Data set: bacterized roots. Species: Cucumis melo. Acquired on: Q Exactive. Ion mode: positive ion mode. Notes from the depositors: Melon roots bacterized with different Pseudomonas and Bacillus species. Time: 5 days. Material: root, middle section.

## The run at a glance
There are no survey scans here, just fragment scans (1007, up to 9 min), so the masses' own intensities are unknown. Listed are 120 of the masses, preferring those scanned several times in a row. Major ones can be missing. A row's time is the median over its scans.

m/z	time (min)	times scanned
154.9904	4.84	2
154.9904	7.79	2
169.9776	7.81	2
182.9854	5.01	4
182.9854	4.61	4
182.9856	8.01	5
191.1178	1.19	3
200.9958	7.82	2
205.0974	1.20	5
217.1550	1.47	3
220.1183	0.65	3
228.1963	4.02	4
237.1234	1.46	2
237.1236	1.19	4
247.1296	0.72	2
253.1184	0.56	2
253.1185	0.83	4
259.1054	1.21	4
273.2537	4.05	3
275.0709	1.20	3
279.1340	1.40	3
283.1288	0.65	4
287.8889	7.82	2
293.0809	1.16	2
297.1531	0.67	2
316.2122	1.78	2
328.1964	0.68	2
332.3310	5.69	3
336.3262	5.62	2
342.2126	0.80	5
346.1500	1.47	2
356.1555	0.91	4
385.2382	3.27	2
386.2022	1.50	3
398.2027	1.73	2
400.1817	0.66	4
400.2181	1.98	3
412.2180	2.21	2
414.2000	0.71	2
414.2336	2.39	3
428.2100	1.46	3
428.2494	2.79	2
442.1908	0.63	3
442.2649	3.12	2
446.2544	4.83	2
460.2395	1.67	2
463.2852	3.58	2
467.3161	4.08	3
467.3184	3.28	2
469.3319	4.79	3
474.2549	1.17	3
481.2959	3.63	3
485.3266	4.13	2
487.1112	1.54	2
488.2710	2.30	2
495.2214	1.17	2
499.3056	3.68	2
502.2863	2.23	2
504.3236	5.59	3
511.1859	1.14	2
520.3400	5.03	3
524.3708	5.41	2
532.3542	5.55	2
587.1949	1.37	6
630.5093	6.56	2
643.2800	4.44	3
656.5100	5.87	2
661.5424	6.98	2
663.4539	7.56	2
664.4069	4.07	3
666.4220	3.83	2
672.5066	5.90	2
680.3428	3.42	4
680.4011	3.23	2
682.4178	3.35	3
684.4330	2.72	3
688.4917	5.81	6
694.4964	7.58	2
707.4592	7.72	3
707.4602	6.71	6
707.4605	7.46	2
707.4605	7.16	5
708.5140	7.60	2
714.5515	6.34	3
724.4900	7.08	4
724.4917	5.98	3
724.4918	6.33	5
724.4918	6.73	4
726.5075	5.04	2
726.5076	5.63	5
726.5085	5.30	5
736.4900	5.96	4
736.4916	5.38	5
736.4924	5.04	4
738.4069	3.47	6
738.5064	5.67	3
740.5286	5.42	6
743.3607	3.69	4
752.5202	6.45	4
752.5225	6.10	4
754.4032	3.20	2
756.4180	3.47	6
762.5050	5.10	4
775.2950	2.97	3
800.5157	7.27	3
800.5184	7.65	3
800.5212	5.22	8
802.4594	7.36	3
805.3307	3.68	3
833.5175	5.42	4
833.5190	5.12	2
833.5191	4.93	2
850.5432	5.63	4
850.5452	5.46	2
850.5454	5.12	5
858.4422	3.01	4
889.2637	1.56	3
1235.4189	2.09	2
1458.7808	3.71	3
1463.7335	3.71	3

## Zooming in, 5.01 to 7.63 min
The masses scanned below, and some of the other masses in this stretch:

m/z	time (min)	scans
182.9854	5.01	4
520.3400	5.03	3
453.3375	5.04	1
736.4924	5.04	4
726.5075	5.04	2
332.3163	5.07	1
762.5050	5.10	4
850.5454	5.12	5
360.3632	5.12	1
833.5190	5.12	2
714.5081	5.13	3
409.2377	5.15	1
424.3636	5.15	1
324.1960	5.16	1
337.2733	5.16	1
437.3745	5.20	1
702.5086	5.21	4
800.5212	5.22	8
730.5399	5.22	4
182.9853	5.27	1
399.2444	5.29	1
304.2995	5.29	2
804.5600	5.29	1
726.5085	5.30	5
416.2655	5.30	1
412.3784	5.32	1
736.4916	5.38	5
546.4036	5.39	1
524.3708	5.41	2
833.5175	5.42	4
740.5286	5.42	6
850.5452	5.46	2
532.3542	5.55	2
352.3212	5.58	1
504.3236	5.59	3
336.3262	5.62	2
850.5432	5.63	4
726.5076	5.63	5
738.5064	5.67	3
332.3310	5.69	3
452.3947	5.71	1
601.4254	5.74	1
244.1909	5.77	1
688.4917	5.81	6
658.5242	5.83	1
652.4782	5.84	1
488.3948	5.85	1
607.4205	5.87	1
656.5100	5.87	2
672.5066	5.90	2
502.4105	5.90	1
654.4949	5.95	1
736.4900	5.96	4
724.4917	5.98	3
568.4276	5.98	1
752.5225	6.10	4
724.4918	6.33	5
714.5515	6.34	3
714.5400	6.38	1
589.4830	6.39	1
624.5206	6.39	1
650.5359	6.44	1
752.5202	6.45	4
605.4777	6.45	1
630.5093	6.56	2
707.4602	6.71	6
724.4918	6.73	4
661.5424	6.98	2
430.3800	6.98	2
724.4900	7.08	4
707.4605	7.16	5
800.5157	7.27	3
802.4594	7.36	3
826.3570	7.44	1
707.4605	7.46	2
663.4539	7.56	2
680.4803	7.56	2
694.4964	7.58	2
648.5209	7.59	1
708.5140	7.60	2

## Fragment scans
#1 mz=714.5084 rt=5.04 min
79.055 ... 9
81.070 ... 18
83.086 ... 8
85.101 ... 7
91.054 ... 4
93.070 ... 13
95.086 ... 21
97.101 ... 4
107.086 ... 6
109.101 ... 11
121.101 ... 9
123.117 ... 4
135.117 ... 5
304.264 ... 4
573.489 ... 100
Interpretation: Fragments are those of a phosphatidylethanolamine. Mass fits PE 34:3, C39H72NO8P, as [M+H]+. Only the total of carbons and double bonds is known.
Fragment ions:
79.055 C6H7+
81.070 C6H9+
83.086 C6H11+
85.101 C6H13+
91.054 C7H7+
93.070 C7H9+
95.086 C7H11+
97.101 C7H13+
107.086 C8H11+
109.101 C8H13+
121.101 C9H13+
123.117 C9H15+
135.117 C10H15+
304.264 C20H34NO+
573.489 C37H65O4+

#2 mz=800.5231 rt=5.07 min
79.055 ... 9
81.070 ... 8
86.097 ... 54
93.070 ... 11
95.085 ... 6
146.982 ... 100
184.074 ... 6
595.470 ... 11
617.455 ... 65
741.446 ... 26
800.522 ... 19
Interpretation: Ion C44H76NNaO8P+, likely [M+Na]+ of C44H76NO8P; structure open. Confidence 0.95. Class: Glycerophospholipids.
Fragment ions:
79.055 C6H7+
81.070 C6H9+
86.097 C5H12N+
93.070 C7H9+
95.085 C7H11+
146.982 C2H5NaO4P+
741.446 C41H67NaO8P+ (C3H9N lost)
800.522 C44H76NNaO8P+ (precursor)

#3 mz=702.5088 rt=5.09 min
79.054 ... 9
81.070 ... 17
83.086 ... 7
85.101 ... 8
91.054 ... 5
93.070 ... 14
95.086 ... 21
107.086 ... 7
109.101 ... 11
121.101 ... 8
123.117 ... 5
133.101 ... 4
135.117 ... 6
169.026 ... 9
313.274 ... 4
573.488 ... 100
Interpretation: Composition C38H73NO8P+; not identified further. Confidence 0.99. Class: Glycerophospholipids.
Fragment ions:
79.054 C6H7+
81.070 C6H9+
83.086 C6H11+
85.101 C6H13+
91.054 C7H7+
93.070 C7H9+
95.086 C7H11+
107.086 C8H11+
109.101 C8H13+
121.101 C9H13+
123.117 C9H15+
133.101 C10H13+
135.117 C10H15+
169.026 C4H10O5P+
313.274 C19H37O3+
573.488 C37H65O4+

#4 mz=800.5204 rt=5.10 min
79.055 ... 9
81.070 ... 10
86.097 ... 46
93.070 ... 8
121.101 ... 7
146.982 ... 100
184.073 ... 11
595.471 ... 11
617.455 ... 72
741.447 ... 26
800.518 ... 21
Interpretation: Ion C44H76NNaO8P+, likely [M+Na]+ of C44H76NO8P; structure open. Confidence 0.95. Class: Glycerophospholipids.
Fragment ions:
79.055 C6H7+
81.070 C6H9+
86.097 C5H12N+
93.070 C7H9+
121.101 C9H13+
146.982 C2H5NaO4P+
741.447 C41H67NaO8P+ (C3H9N lost)
800.518 C44H76NNaO8P+ (precursor)

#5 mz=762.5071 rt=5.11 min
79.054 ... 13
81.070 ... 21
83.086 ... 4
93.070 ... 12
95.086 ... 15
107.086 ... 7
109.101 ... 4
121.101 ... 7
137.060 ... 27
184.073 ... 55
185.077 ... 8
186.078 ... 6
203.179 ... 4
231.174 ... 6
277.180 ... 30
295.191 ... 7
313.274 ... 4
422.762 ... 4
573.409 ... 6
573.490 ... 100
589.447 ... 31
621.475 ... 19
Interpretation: Precursor ion composition C43H73NO8P+; no structure assigned.
Fragment ions:
79.054 C6H7+
81.070 C6H9+
83.086 C6H11+
93.070 C7H9+
95.086 C7H11+
107.086 C8H11+
109.101 C8H13+
121.101 C9H13+
137.060 C8H9O2+
184.073 C5H15NO4P+
203.179 C15H23+
231.174 C16H23O+
277.180 C17H25O3+
295.191 C17H27O4+
313.274 C19H37O3+
573.409 C35H58O4P+
573.490 C37H65O4+

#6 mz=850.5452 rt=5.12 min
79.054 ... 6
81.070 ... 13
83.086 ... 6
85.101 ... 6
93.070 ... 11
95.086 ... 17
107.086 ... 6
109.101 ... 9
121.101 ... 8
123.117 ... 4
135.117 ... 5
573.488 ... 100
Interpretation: phosphatidylinositol; PI 34:3; C43H77O13P; [M+NH4]+.
Fragment ions:
79.054 C6H7+
81.070 C6H9+
83.086 C6H11+
85.101 C6H13+
93.070 C7H9+
95.086 C7H11+
107.086 C8H11+
109.101 C8H13+
121.101 C9H13+
123.117 C9H15+
135.117 C10H15+
573.488 C37H65O4+

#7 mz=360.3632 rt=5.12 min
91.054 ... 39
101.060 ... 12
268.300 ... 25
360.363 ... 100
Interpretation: Composition C25H46N+; not identified further. Confidence 1.00. Class: Benzene and substituted derivatives.
Fragment ions:
91.054 C7H7+
268.300 C18H38N+ (C7H8 lost)
360.363 C25H46N+ (precursor)

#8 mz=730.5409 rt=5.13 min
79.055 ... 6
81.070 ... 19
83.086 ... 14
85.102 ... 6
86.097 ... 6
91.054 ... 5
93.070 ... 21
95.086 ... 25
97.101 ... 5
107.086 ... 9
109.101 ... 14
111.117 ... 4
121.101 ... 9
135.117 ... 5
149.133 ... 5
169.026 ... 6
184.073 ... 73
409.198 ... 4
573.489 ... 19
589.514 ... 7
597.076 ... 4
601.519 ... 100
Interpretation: Composition C40H77NO8P+; not identified further. Confidence 0.95. Class: Glycerophospholipids.
Fragment ions:
79.055 C6H7+
81.070 C6H9+
83.086 C6H11+
85.102 C6H13+
86.097 C5H12N+
91.054 C7H7+
93.070 C7H9+
95.086 C7H11+
97.101 C7H13+
107.086 C8H11+
109.101 C8H13+
111.117 C8H15+
121.101 C9H13+
135.117 C10H15+
149.133 C11H17+
169.026 C4H10O5P+
184.073 C5H15NO4P+
409.198 C18H34O8P+
573.489 C37H65O4+
601.519 C39H69O4+

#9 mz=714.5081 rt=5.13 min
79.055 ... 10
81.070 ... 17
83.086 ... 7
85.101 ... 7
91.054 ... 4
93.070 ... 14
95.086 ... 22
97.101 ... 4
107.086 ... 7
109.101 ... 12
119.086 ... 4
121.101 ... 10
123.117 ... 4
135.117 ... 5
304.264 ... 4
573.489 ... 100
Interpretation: Level 3: PE 34:3 | C39H72NO8P | [M+H]+. Sum composition; the individual chains are not resolved.
Fragment ions:
79.055 C6H7+
81.070 C6H9+
83.086 C6H11+
85.101 C6H13+
91.054 C7H7+
93.070 C7H9+
95.086 C7H11+
97.101 C7H13+
107.086 C8H11+
109.101 C8H13+
119.086 C9H11+
121.101 C9H13+
123.117 C9H15+
135.117 C10H15+
304.264 C20H34NO+
573.489 C37H65O4+

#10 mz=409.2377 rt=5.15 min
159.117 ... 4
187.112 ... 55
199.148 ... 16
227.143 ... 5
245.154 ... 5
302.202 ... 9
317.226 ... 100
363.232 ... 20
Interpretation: Composition C26H33O4+; not identified further. Confidence 0.98. Class: Indanes.
Fragment ions:
159.117 C12H15+
187.112 C13H15O+
199.148 C15H19+
227.143 C16H19O+
245.154 C16H21O2+
317.226 C24H29+ (C2H4O4 lost)
363.232 C25H31O2+ (CH2O2 lost)

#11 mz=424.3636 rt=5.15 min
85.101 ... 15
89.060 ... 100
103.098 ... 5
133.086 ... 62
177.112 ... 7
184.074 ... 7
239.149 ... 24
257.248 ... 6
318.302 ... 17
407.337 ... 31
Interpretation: Likely Laureth-5, CCCCCCCCCCCCOCCOCCOCCOCCOCCO or a close isomer (C22H46O6, [M+NH4]+). Confidence 0.80. Class: Organooxygen compounds.
Fragment ions:
85.101 C6H13+
239.149 C10H23O6+
407.337 C22H47O6+ (NH3 lost)

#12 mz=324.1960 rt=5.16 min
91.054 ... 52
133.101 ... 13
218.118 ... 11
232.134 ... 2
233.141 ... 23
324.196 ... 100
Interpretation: Ion C21H26NO2+, likely [M+H]+ of C21H25NO2; structure open. Confidence 0.98. Class: Oxazinanes.
Possible structures for C21H25NO2 [M+H]+ (probability):
CC(C)(Cc1ccccc1)C(=O)c1ccc(N2CCOCC2)cc1 (in silico) (0.14)
other (0.86)
Fragment ions:
91.054 C7H7+
133.101 C10H13+
218.118 C13H16NO2+
232.134 C14H18NO2+ (C7H8 lost)
233.141 C14H19NO2+•
324.196 C21H26NO2+ (precursor)

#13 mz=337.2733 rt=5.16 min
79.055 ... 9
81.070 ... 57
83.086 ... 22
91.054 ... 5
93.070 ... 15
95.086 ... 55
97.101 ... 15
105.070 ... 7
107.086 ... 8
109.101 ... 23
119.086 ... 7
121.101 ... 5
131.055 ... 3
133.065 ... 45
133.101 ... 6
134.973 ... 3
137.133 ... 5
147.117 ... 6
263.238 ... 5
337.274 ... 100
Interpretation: Tentatively the lipid MG 18:2 (C21H38O4, [M+H-H2O]+). Confidence 0.56.
Fragment ions:
79.055 C6H7+
81.070 C6H9+
83.086 C6H11+
91.054 C7H7+
93.070 C7H9+
95.086 C7H11+
97.101 C7H13+
105.070 C8H9+
107.086 C8H11+
109.101 C8H13+
119.086 C9H11+
121.101 C9H13+
133.065 C9H9O+
133.101 C10H13+
137.133 C10H17+
147.117 C11H15+
263.238 C18H31O+ (C3H6O2 lost)
337.274 C21H37O3+ (precursor)

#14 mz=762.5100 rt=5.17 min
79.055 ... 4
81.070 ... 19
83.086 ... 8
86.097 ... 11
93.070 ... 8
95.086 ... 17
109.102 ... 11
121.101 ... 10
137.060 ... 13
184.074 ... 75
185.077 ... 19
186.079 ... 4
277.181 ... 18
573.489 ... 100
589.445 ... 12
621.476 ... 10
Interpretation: The ion is best explained as C43H73NO8P+.
Fragment ions:
79.055 C6H7+
81.070 C6H9+
83.086 C6H11+
86.097 C5H12N+
93.070 C7H9+
95.086 C7H11+
109.102 C8H13+
121.101 C9H13+
137.060 C8H9O2+
184.074 C5H15NO4P+
277.181 C17H25O3+
573.489 C37H65O4+

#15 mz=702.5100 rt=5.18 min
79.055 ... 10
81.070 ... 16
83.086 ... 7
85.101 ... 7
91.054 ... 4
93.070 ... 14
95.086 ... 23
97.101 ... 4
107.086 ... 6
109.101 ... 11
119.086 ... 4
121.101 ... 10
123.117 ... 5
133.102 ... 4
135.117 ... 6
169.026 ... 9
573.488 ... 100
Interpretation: Composition C38H73NO8P+; not identified further. Confidence 0.99. Class: Glycerophospholipids.
Fragment ions:
79.055 C6H7+
81.070 C6H9+
83.086 C6H11+
85.101 C6H13+
91.054 C7H7+
93.070 C7H9+
95.086 C7H11+
97.101 C7H13+
107.086 C8H11+
109.101 C8H13+
119.086 C9H11+
121.101 C9H13+
123.117 C9H15+
133.102 C10H13+
135.117 C10H15+
169.026 C4H10O5P+
573.488 C37H65O4+

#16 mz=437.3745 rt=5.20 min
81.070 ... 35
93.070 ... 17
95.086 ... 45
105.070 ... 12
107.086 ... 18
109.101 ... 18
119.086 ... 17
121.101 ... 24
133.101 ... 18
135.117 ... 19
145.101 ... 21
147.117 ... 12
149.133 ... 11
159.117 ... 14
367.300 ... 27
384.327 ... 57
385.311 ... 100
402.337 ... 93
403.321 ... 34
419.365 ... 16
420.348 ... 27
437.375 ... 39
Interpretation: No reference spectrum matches. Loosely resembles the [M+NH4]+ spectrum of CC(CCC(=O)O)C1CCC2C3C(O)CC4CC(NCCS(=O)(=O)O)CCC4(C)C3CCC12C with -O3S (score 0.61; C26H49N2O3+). Candidate ion formulas, none certain: C26H49N2O3+, score 0.96. Top candidate: [M+H]+ of C26H48N2O3. Assuming C26H49N2O3+: assigned product ions: 420.348 C26H46NO3+, 419.365 C26H47N2O2+, 402.337 C26H44NO2+, 384.327 C26H42NO+, 159.117 C12H15+, 149.133 C11H17+, 147.117 C11H15+, 145.101 C11H13+, 135.117 C10H15+, 133.101 C10H13+, 121.101 C9H13+, 119.086 C9H11+, 109.101 C8H13+, 107.086 C8H11+, 105.070 C8H9+, 95.086 C7H11+, 93.070 C7H9+, 81.070 C6H9+. Neutral losses: NH3 to 420.348, H2O to 419.365, H2O + NH3 to 402.337.

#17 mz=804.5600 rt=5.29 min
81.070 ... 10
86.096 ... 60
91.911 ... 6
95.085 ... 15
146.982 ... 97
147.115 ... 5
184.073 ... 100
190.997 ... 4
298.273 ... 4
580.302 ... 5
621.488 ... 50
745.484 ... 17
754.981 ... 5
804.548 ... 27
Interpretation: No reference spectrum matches. No formula scored well. Neutral losses: C3H9N to 745.484. Low-mass fragments fit 95.085 C7H11+, 86.096 C5H12N+, 81.070 C6H9+.

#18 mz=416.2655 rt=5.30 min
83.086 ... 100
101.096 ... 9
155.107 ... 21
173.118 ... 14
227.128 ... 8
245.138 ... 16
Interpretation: Ion C21H38NO7+, likely [M+NH4]+ of C21H34O7; structure open. Confidence 0.73.
Fragment ions:
83.086 C6H11+
101.096 C6H13O+
155.107 C9H15O2+
173.118 C9H17O3+
227.128 C12H19O4+
245.138 C12H21O5+

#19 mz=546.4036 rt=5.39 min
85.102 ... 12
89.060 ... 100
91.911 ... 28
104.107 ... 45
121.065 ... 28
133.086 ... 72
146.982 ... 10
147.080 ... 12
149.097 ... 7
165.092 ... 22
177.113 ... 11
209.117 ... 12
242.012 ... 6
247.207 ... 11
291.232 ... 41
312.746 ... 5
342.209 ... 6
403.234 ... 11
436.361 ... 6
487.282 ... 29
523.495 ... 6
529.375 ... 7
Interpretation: Best ion formula, uncertain: C29H56NO8+. Confidence 0.76.
Fragment ions:
85.102 C6H13+
121.065 C8H9O+
147.080 C10H11O+
149.097 C10H13O+
165.092 C10H13O2+
209.117 C12H17O3+
247.207 C17H27O+
291.232 C19H31O2+
403.234 C20H35O8+
529.375 C29H53O8+ (NH3 lost)

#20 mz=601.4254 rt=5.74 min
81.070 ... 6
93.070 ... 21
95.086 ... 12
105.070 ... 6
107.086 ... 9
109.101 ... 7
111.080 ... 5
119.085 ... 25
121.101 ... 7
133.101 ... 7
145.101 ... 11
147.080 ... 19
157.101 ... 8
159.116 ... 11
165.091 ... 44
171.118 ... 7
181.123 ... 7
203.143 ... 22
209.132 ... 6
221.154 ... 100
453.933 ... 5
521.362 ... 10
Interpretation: Composition C40H57O4+; not identified further. Confidence 1.00. Class: Prenol lipids.
Fragment ions:
81.070 C6H9+
93.070 C7H9+
95.086 C7H11+
105.070 C8H9+
107.086 C8H11+
109.101 C8H13+
111.080 C7H11O+
119.085 C9H11+
121.101 C9H13+
133.101 C10H13+
145.101 C11H13+
147.080 C10H11O+
157.101 C12H13+
159.116 C12H15+
165.091 C10H13O2+
171.118 C13H15+
181.123 C11H17O2+
203.143 C14H19O+
209.132 C16H17+
221.154 C14H21O2+
521.362 C34H49O4+ (C6H8 lost)

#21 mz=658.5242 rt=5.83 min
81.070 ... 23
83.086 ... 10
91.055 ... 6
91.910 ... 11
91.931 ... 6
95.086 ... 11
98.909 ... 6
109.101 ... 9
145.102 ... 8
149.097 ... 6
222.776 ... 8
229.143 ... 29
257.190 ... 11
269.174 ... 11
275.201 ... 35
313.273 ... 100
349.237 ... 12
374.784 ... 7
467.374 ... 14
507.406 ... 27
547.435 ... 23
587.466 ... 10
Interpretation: Ion C37H72NO8+, likely [M+NH4]+ of C37H68O8; structure open. Confidence 0.94.
Fragment ions:
81.070 C6H9+
83.086 C6H11+
91.055 C7H7+
95.086 C7H11+
109.101 C8H13+
145.102 C11H13+
149.097 C10H13O+
229.143 C12H21O4+
257.190 C18H25O+
269.174 C15H25O4+
275.201 C18H27O2+
313.273 C19H37O3+
349.237 C21H33O4+
467.374 C28H51O5+
547.435 C34H59O5+
587.466 C37H63O5+

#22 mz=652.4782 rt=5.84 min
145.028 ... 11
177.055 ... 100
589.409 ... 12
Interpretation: Ion C37H66NO8+, likely [M+NH4]+ of C37H62O8; structure open. Confidence 0.96.
Possible structures for C37H62O8 [M+NH4]+ (probability):
COc1cc(C=CC(=O)OCCCCCCCCCCCCCCCCCCCCCCCC(=O)OCC(O)CO)ccc1O (0.48)
other (0.52)
Fragment ions:
145.028 C9H5O2+
177.055 C10H9O3+
589.409 C35H57O7+

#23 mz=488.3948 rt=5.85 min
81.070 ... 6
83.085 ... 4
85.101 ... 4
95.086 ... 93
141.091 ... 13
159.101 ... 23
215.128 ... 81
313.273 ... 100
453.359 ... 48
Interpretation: Composition C27H54NO6+; not identified further. Confidence 0.99. Class: Glycerolipids.
Fragment ions:
81.070 C6H9+
83.085 C6H11+
85.101 C6H13+
95.086 C7H11+
141.091 C8H13O2+
159.101 C8H15O3+
215.128 C11H19O4+
313.273 C19H37O3+
453.359 C27H49O5+ (H2O + NH3 lost)

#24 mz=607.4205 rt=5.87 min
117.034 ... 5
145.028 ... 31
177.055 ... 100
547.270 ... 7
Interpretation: Ion C35H59O8+, likely [M+H]+ of C35H58O8; structure open. Confidence 0.99. Class: Cinnamic acids and derivatives.
Possible structures for C35H58O8 [M+H]+ (probability):
COc1cc(C=CC(=O)OCCCCCCCCCCCCCCCCCCCCCC(=O)OCC(O)CO)ccc1O (in silico) (0.19)
other (0.81)
Fragment ions:
117.034 C8H5O+
145.028 C9H5O2+
177.055 C10H9O3+

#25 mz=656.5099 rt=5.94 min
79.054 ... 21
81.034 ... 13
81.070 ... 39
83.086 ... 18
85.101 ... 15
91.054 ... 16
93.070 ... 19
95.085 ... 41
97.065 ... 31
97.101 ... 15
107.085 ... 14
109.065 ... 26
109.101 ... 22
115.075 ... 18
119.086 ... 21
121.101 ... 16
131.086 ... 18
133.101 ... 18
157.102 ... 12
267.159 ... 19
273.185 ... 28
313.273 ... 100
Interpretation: Ion C37H70NO8+, likely [M+NH4]+ of C37H66O8; structure open. Confidence 0.97. Class: Fatty Acyls.
Possible structures for C37H66O8 [M+NH4]+ (probability):
CCCCCCCCCCCCCCCC(=O)OCC(O)COC(=O)CC=CCC1C(O)CC(O)C1C=CC(O)CCCCC (0.10)
CCCCCC(O)C=CC1C(O)CC(O)C1CC=CCC(=O)OCC(O)COC(=O)CCCCCCCCCCCCC(C)C (0.07)
Bullatalicin, CCCCCCCCCCC(O)C1CCC(C(O)CCC(O)C2CCC(CCCCCCCC(O)CC3=CC(C)OC3=O)O2)O1 (0.05)
other (0.78)
Fragment ions:
79.054 C6H7+
81.034 C5H5O+
81.070 C6H9+
83.086 C6H11+
85.101 C6H13+
91.054 C7H7+
93.070 C7H9+
95.085 C7H11+
97.065 C6H9O+
97.101 C7H13+
107.085 C8H11+
109.065 C7H9O+
109.101 C8H13+
115.075 C6H11O2+
119.086 C9H11+
121.101 C9H13+
131.086 C10H11+
133.101 C10H13+
157.102 C12H13+
267.159 C15H23O4+
273.185 C18H25O2+
313.273 C19H37O3+

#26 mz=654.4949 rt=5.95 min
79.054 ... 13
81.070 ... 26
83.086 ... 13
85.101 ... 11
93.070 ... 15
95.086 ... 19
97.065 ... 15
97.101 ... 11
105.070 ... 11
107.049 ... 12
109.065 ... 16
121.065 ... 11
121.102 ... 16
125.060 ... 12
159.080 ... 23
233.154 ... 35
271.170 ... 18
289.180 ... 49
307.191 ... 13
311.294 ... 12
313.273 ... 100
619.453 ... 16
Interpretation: Ion C37H68NO8+, likely [M+NH4]+ of C37H64O8; structure open. Confidence 0.99.
Fragment ions:
79.054 C6H7+
81.070 C6H9+
83.086 C6H11+
85.101 C6H13+
93.070 C7H9+
95.086 C7H11+
97.065 C6H9O+
97.101 C7H13+
105.070 C8H9+
107.049 C7H7O+
109.065 C7H9O+
121.065 C8H9O+
121.102 C9H13+
125.060 C7H9O2+
159.080 C11H11O+
233.154 C15H21O2+
271.170 C18H23O2+
289.180 C18H25O3+
307.191 C18H27O4+
311.294 C20H39O2+
313.273 C19H37O3+

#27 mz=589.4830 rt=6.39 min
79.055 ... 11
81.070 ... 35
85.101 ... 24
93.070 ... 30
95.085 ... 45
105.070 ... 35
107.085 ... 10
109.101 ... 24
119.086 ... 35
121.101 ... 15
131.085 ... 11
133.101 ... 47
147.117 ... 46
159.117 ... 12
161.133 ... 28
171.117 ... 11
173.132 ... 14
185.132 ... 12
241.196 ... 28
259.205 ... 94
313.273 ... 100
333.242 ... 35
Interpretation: Composition C37H65O5+; not identified further. Confidence 0.99. Class: Glycerolipids.
Fragment ions:
79.055 C6H7+
81.070 C6H9+
85.101 C6H13+
93.070 C7H9+
95.085 C7H11+
105.070 C8H9+
107.085 C8H11+
109.101 C8H13+
119.086 C9H11+
121.101 C9H13+
131.085 C10H11+
133.101 C10H13+
147.117 C11H15+
159.117 C12H15+
161.133 C12H17+
171.117 C13H15+
173.132 C13H17+
185.132 C14H17+
241.196 C18H25+
259.205 C18H27O+
313.273 C19H37O3+
333.242 C21H33O3+

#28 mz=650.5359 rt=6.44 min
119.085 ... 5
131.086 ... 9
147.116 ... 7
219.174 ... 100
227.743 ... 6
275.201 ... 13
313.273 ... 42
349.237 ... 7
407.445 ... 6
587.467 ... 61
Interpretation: Composition C39H72NO6+; not identified further. Confidence 0.94.
Fragment ions:
119.085 C9H11+
131.086 C10H11+
147.116 C11H15+
219.174 C15H23O+
275.201 C18H27O2+
313.273 C19H37O3+
349.237 C21H33O4+
587.467 C37H63O5+

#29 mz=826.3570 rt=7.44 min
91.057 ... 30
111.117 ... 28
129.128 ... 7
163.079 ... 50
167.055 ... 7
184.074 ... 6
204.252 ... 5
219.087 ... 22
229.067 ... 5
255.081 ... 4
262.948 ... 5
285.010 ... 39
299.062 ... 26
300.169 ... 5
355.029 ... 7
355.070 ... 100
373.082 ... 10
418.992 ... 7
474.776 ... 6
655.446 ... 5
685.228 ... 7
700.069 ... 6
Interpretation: Likely siloxane background ion. Confidence 0.95.

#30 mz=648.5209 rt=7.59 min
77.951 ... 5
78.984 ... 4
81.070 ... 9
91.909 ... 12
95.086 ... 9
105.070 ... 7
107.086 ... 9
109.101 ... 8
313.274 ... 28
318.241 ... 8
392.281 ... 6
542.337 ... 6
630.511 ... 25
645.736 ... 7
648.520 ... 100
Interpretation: Best ion formula, uncertain: C39H70NO6+. Confidence 0.81.
Fragment ions:
81.070 C6H9+
95.086 C7H11+
105.070 C8H9+
107.086 C8H11+
109.101 C8H13+
313.274 C19H37O3+
392.281 C23H38NO4+
630.511 C39H68NO5+ (H2O lost)
648.520 C39H70NO6+ (precursor)

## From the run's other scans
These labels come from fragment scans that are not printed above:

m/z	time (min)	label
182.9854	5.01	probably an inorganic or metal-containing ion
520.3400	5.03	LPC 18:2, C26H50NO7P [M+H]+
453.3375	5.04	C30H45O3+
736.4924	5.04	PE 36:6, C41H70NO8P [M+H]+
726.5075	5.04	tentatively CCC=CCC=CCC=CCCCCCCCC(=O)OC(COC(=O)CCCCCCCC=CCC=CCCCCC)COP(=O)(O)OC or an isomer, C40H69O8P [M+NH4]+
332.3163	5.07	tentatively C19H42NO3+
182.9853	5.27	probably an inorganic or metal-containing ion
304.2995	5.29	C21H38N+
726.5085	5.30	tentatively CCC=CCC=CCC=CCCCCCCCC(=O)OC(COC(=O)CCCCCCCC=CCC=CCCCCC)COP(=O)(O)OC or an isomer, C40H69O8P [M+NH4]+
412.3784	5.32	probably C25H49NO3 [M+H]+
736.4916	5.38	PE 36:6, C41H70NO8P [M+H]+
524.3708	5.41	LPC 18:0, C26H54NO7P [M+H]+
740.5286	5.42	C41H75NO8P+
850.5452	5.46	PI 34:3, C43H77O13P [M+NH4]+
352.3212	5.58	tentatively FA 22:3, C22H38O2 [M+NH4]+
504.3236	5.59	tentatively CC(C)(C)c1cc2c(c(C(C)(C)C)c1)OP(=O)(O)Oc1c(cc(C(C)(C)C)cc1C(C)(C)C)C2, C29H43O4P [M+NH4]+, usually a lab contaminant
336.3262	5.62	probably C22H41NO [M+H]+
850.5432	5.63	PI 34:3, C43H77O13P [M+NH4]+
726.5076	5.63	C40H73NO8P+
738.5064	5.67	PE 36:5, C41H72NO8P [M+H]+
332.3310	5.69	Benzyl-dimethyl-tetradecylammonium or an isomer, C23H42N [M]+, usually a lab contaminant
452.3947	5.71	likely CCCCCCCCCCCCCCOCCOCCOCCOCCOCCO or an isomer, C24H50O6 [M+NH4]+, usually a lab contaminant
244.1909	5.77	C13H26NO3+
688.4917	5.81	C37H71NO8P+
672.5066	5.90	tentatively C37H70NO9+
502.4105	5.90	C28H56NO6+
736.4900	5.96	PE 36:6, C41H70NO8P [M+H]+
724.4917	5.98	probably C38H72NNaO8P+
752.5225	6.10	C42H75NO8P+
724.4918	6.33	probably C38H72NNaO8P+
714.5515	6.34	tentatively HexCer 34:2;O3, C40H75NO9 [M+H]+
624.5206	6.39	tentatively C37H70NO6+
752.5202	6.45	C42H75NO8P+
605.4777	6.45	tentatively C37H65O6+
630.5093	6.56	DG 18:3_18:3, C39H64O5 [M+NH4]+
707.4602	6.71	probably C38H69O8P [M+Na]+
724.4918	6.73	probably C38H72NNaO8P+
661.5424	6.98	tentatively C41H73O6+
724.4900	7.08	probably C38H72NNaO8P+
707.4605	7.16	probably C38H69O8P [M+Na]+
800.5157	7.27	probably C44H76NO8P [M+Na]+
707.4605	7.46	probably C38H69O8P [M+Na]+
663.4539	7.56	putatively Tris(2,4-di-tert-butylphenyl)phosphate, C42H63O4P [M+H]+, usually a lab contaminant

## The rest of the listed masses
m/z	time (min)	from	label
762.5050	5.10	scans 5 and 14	C43H73NO8P+
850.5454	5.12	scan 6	PI 34:3, C43H77O13P [M+NH4]+
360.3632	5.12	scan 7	C25H46N+
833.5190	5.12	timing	probably [M+H]+ of the molecule that gives 850.5454 (PI 34:3)
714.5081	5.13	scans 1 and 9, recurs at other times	PE 34:3, C39H72NO8P [M+H]+ (perhaps background, or a peak's tail)
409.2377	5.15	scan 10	C26H33O4+
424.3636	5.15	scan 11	likely Laureth-5 or an isomer, C22H46O6 [M+NH4]+, usually a lab contaminant
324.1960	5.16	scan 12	probably C21H25NO2 [M+H]+
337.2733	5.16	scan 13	tentatively MG 18:2, C21H38O4 [M+H-H2O]+
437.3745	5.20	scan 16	unlabelled
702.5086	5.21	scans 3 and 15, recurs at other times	C38H73NO8P+ (perhaps background, or a peak's tail)
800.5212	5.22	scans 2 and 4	probably C44H76NO8P [M+Na]+
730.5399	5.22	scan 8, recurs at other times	C40H77NO8P+ (perhaps background, or a peak's tail)
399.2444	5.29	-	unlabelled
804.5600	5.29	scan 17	unlabelled
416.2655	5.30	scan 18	probably C21H34O7 [M+NH4]+
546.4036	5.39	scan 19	tentatively C29H56NO8+
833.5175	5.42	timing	probably [M+H]+ of the molecule that gives 850.5452 (PI 34:3)
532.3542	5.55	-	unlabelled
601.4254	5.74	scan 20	C40H57O4+
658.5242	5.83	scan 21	probably C37H68O8 [M+NH4]+
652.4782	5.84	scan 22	probably C37H62O8 [M+NH4]+
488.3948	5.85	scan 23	C27H54NO6+
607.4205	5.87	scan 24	probably C35H58O8 [M+H]+
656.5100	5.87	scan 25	probably C37H66O8 [M+NH4]+
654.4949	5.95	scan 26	probably C37H64O8 [M+NH4]+
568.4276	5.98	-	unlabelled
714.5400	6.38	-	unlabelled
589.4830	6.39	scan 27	C37H65O5+
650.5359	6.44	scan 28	C39H72NO6+
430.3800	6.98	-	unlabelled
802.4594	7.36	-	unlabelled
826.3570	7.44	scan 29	probably a siloxane background ion
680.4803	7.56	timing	probably [M+NH4]+ of the molecule that gives 663.4539 (putatively Tris(2,4-di-tert-butylphenyl)phosphate), usually a lab contaminant
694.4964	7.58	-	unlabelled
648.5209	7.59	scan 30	tentatively C39H70NO6+
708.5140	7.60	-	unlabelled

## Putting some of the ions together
- At 5.12 min, 2 masses probably come from one molecule, PI 34:3 (C43H77O13P): 850.5454 [M+NH4]+ and 833.5190 [M+H]+.
- At 5.46 min, 2 masses probably come from one molecule, PI 34:3 (C43H77O13P): 850.5452 [M+NH4]+ and 833.5175 [M+H]+.
- At 7.56 min, 2 masses probably come from one molecule, putatively Tris(2,4-di-tert-butylphenyl)phosphate (C42H63O4P), usually a lab contaminant: 663.4539 [M+H]+ and 680.4803 [M+NH4]+.